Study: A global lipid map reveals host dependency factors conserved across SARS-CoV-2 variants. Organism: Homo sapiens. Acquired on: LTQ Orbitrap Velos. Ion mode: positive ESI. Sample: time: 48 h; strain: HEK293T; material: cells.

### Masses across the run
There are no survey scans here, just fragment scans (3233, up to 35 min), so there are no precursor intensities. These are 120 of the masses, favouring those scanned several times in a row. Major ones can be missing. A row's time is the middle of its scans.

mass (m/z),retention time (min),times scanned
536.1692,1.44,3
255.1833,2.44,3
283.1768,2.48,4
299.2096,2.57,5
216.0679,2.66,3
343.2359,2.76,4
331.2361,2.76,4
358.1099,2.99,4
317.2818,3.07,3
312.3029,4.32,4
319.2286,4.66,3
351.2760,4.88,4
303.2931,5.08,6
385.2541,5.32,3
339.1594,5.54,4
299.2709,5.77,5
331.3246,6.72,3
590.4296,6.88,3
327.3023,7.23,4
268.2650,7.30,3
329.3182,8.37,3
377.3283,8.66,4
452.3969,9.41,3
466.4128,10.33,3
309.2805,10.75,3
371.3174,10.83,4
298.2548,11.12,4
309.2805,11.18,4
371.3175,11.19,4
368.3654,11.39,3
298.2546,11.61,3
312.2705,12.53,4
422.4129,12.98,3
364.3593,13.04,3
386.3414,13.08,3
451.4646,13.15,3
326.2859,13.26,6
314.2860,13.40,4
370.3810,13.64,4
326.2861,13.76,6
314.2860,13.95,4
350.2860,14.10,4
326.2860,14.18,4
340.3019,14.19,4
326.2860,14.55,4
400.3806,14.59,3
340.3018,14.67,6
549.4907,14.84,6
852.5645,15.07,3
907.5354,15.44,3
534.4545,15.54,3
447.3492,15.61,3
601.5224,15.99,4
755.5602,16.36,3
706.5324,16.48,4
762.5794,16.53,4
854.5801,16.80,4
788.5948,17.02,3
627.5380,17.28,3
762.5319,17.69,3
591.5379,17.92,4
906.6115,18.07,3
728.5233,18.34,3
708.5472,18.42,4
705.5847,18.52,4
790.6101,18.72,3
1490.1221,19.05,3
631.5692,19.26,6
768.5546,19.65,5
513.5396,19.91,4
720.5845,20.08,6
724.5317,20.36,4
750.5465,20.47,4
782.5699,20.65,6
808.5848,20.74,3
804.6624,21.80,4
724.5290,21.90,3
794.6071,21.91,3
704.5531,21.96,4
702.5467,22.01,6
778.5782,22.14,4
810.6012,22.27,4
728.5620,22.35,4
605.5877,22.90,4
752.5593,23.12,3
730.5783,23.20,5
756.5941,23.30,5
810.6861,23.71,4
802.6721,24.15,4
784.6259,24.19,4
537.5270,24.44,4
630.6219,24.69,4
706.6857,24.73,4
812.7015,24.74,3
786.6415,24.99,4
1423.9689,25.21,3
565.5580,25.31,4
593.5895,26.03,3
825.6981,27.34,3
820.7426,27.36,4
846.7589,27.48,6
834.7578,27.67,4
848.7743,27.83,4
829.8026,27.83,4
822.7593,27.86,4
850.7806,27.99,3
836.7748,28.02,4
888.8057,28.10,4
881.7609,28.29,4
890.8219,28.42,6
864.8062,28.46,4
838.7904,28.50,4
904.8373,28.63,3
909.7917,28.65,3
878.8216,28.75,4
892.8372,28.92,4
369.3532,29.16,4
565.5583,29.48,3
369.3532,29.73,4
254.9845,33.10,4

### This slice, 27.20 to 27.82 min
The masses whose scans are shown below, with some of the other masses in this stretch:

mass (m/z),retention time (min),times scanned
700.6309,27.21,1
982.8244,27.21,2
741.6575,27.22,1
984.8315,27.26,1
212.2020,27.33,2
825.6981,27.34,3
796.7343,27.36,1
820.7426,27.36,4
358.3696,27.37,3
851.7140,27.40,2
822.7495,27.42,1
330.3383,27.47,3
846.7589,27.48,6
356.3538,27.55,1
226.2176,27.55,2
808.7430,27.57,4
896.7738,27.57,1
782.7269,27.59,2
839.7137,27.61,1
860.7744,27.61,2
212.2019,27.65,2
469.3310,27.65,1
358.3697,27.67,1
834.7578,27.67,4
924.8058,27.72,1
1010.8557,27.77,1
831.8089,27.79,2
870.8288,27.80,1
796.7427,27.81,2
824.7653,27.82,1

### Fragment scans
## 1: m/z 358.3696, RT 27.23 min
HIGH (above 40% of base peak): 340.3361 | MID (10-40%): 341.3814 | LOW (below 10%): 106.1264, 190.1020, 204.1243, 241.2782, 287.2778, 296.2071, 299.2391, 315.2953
[M+NH4]+ of C22H44O2; a weak lead is Butyl stearate, CCCCCCCCCCCCCCCCCC(=O)OCCCC or something close to it. Likely class: Fatty Acyls.
Possible structures for C22H44O2 [M+NH4]+ (probability): Butyl stearate, CCCCCCCCCCCCCCCCCC(=O)OCCCC: 19%; behenic-acid, CCCCCCCCCCCCCCCCCCCCCC(=O)O: 9%; Decyl laurate, CCCCCCCCCCCC(=O)OCCCCCCCCCC: 4%; dodecyl decanoate, CCCCCCCCCCCCOC(=O)CCCCCCCCC: 4%; hexadecyl hexanoate, CCCCCCCCCCCCCCCCOC(=O)CCCCC: 3%; other: 61%

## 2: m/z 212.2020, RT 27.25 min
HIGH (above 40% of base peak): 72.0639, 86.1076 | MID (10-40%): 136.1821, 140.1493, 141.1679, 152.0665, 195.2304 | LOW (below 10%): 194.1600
Ion formula probably C13H26NO+. This scan alone may not settle the call. Some main peaks are unassigned, so the spectrum may be mixed.

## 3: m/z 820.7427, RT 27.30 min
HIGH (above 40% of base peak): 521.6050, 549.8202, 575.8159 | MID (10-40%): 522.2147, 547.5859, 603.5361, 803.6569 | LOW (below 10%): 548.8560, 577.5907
Composition C51H98NO6+; not identified further. This scan alone may not settle the call. Some main peaks are unassigned, so the spectrum may be mixed.

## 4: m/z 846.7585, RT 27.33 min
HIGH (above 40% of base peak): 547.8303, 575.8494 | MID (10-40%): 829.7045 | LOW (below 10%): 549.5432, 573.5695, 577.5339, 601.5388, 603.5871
Composition C53H100NO6+; not identified further. This scan alone may not settle the call. Some main peaks are unassigned, so the spectrum may be mixed.

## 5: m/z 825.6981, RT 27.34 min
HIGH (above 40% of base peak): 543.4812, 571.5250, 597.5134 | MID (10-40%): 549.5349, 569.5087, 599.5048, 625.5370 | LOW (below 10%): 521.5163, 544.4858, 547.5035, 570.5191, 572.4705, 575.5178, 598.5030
Composition C51H94NaO6+; not identified further. This scan alone may not settle the call.

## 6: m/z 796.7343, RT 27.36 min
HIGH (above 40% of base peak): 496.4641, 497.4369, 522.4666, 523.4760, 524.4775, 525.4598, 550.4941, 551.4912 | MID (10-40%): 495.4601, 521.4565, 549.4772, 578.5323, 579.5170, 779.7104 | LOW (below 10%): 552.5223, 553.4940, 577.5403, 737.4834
Ion formula probably C49H96NO6+. What was isolated is the M+2 isotope of that ion.

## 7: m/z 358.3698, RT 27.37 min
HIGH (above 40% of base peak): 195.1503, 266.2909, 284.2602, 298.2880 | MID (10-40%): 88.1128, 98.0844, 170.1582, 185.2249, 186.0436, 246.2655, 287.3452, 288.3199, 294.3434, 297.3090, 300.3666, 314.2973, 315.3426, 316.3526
Ion formula probably C22H48NO2+.

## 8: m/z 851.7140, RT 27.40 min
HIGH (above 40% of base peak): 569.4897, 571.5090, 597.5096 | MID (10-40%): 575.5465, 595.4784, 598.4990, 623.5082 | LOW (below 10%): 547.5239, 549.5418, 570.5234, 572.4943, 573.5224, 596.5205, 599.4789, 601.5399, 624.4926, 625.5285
Likely formula C53H96O6 ([M+Na]+, ion C53H96NaO6+). Likely class: Glycerolipids. This scan alone may not settle the call.
Annotated peaks: 571.5090 = C36H68NaO3+; 597.5096 = C34H70NaO6+; 598.4990 = C39H66O4+•

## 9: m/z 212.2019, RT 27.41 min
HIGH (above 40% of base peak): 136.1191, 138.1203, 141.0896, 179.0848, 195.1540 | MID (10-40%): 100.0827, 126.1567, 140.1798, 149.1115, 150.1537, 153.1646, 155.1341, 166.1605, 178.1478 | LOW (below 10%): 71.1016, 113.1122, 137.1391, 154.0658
Ion formula probably C13H26NO+. Some main peaks are unassigned, so the spectrum may be mixed.

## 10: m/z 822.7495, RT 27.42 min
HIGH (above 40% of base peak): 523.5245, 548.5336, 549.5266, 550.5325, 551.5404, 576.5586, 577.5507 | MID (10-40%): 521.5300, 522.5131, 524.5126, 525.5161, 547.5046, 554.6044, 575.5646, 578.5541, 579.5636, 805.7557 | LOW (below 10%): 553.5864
Ion formula probably C51H98NO6+. What was isolated is the M+2 isotope of that ion.

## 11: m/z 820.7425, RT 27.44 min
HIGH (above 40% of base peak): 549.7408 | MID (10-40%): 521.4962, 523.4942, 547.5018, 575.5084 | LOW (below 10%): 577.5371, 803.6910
Composition C51H98NO6+; not identified further. This scan alone may not settle the call.

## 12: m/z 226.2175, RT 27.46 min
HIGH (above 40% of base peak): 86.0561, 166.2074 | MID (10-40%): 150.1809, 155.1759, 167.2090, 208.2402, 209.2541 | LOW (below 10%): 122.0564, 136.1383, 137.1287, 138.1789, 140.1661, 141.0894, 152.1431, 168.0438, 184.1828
Ion formula probably C14H28NO+. This scan alone may not settle the call. Some main peaks are unassigned, so the spectrum may be mixed.

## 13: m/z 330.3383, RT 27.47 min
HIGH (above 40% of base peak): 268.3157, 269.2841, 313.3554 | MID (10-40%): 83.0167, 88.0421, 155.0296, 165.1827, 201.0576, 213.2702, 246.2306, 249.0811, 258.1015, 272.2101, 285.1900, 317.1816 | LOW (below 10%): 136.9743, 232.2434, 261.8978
Composition C20H44NO2+; not identified further. Some main peaks are unassigned, so the spectrum may be mixed.

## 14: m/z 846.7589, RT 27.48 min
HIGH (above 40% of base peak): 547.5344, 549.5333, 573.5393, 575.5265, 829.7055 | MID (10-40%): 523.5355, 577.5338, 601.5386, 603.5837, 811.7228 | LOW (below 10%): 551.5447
Elutes with scan 8, and the two masses fit one molecule, C53H96O6, as [M+Na]+ there and [M+NH4]+ here. So this ion is probably C53H100NO6+.

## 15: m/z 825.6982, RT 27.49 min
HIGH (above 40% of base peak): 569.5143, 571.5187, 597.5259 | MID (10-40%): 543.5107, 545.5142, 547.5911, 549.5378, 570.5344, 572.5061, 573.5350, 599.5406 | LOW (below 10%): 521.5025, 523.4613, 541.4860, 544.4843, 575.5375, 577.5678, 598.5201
Composition C51H94NaO6+; not identified further. This scan alone may not settle the call.

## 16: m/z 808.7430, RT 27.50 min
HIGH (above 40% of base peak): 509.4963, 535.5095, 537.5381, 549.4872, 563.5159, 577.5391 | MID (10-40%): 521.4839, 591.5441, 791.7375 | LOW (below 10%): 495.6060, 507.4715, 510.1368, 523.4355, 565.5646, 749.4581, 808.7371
Composition C50H98NO6+; not identified further.

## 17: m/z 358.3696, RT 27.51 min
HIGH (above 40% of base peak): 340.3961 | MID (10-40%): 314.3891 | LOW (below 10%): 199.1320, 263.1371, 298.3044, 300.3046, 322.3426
Composition C22H48NO2+; not identified further. This scan alone may not settle the call.

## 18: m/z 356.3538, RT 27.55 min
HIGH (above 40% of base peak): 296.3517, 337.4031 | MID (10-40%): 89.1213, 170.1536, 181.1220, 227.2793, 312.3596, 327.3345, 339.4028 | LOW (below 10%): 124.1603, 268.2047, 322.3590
Composition C22H46NO2+; not identified further. Some main peaks are unassigned, so the spectrum may be mixed.

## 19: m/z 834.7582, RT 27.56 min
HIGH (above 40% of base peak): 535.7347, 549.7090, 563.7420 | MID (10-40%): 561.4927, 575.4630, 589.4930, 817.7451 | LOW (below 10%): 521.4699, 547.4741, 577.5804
Composition C52H100NO6+; not identified further.

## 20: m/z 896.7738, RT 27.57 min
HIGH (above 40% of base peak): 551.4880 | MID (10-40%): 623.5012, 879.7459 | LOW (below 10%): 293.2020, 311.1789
Composition C57H102NO6+; not identified further.

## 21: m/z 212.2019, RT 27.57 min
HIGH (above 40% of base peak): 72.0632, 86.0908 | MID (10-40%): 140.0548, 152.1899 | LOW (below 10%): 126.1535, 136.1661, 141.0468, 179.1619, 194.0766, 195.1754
Ion formula probably C13H26NO+. Some main peaks are unassigned, so the spectrum may be mixed.

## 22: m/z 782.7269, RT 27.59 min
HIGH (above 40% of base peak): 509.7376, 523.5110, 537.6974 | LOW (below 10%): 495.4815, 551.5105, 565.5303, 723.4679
Ion formula probably C48H96NO6+.

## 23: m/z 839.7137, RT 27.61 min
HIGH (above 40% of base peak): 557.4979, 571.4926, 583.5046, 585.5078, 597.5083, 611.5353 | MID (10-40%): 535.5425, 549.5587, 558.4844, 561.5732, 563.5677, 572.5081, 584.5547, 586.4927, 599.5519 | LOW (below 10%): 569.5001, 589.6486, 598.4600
Ion formula probably C52H96NaO6+. Another ion of the same compound would help confirm this.

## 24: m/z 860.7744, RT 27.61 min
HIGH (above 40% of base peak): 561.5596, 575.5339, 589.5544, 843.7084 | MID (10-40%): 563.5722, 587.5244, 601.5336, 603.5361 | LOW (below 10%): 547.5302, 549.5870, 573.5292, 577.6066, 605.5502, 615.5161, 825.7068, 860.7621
Ion formula probably C54H102NO6+.

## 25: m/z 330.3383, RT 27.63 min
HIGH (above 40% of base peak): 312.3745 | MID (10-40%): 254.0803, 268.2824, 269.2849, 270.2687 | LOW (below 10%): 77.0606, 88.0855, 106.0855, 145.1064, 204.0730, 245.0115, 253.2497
Composition C20H44NO2+; not identified further. Some main peaks are unassigned, so the spectrum may be mixed.

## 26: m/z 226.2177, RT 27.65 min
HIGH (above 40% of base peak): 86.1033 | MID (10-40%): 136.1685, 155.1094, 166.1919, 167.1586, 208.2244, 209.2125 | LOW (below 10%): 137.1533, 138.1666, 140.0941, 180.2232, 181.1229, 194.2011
Ion formula probably C14H28NO+. This scan alone may not settle the call. Some main peaks are unassigned, so the spectrum may be mixed.

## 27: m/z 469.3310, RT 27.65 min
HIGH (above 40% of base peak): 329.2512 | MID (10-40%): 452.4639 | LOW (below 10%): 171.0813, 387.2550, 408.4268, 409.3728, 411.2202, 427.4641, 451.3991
Ion formula probably C28H46NaO4+. This scan alone may not settle the call. Some main peaks are unassigned, so the spectrum may be mixed.

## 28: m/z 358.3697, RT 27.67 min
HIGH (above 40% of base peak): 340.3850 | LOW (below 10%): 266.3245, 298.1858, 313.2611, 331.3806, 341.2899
Ion formula probably C22H48NO2+.

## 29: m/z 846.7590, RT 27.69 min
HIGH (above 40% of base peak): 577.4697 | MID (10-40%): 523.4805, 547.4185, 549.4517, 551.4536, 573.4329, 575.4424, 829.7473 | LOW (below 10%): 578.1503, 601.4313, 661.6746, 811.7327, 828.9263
This mass peaks at the same time as that of scan 8, and the two masses fit one molecule, C53H96O6, as [M+Na]+ there and [M+NH4]+ here. So this ion is probably C53H100NO6+.

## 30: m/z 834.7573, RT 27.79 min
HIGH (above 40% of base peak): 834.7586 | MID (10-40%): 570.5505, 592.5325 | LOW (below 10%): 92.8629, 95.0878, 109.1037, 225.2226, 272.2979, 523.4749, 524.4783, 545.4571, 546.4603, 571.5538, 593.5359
Ion formula probably C52H100NO6+. This scan alone may not settle the call.
Annotated peaks: 225.2226 = C15H29O+; 523.4749 = C33H63O4+; 570.5505 = C35H72NO4+; 592.5325 = C37H70NO4+; 834.7586 = precursor

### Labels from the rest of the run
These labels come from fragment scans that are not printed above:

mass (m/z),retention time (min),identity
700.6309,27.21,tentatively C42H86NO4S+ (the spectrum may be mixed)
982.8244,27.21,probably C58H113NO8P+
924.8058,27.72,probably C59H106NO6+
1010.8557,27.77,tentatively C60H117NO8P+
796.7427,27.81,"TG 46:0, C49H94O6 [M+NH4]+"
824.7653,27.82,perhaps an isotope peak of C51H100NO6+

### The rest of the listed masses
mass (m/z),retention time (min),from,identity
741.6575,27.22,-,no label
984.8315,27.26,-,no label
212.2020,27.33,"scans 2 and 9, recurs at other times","tentatively C13H26NO+ (the spectrum may be mixed) (perhaps background, or a peak's tail)"
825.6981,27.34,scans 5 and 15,probably C51H94NaO6+
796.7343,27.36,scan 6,perhaps an isotope peak of C49H96NO6+
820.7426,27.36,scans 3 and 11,probably C51H98NO6+ (the spectrum may be mixed)
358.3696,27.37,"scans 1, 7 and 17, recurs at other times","tentatively Butyl stearate or an isomer, C22H44O2 [M+NH4]+ (perhaps background, or a peak's tail)"
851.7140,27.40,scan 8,probably C53H96O6 [M+Na]+
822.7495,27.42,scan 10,perhaps an isotope peak of C51H98NO6+
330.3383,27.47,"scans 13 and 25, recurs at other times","probably C20H44NO2+ (the spectrum may be mixed) (perhaps background, or a peak's tail)"
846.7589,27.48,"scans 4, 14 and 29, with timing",probably [M+NH4]+ of the molecule that gives 851.7140 (C53H96O6)
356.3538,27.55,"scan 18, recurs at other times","probably C22H46NO2+ (the spectrum may be mixed) (perhaps background, or a peak's tail)"
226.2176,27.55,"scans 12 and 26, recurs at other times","tentatively C14H28NO+ (the spectrum may be mixed) (perhaps background, or a peak's tail)"
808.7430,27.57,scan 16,probably C50H98NO6+
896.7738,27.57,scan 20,probably C57H102NO6+
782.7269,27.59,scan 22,tentatively C48H96NO6+
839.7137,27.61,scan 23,tentatively C52H96NaO6+
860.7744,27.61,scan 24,tentatively C54H102NO6+
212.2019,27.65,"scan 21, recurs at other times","tentatively C13H26NO+ (the spectrum may be mixed) (perhaps background, or a peak's tail)"
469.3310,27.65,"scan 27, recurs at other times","tentatively C28H46NaO4+ (the spectrum may be mixed) (perhaps background, or a peak's tail)"
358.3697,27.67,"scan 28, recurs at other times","tentatively C22H48NO2+ (perhaps background, or a peak's tail)"
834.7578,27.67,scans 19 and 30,probably C52H100NO6+
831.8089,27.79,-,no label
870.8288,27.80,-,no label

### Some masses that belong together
- At 27.40 min, 2 masses probably come from one molecule, C53H96O6: 851.7140 [M+Na]+ and 846.7589 [M+NH4]+.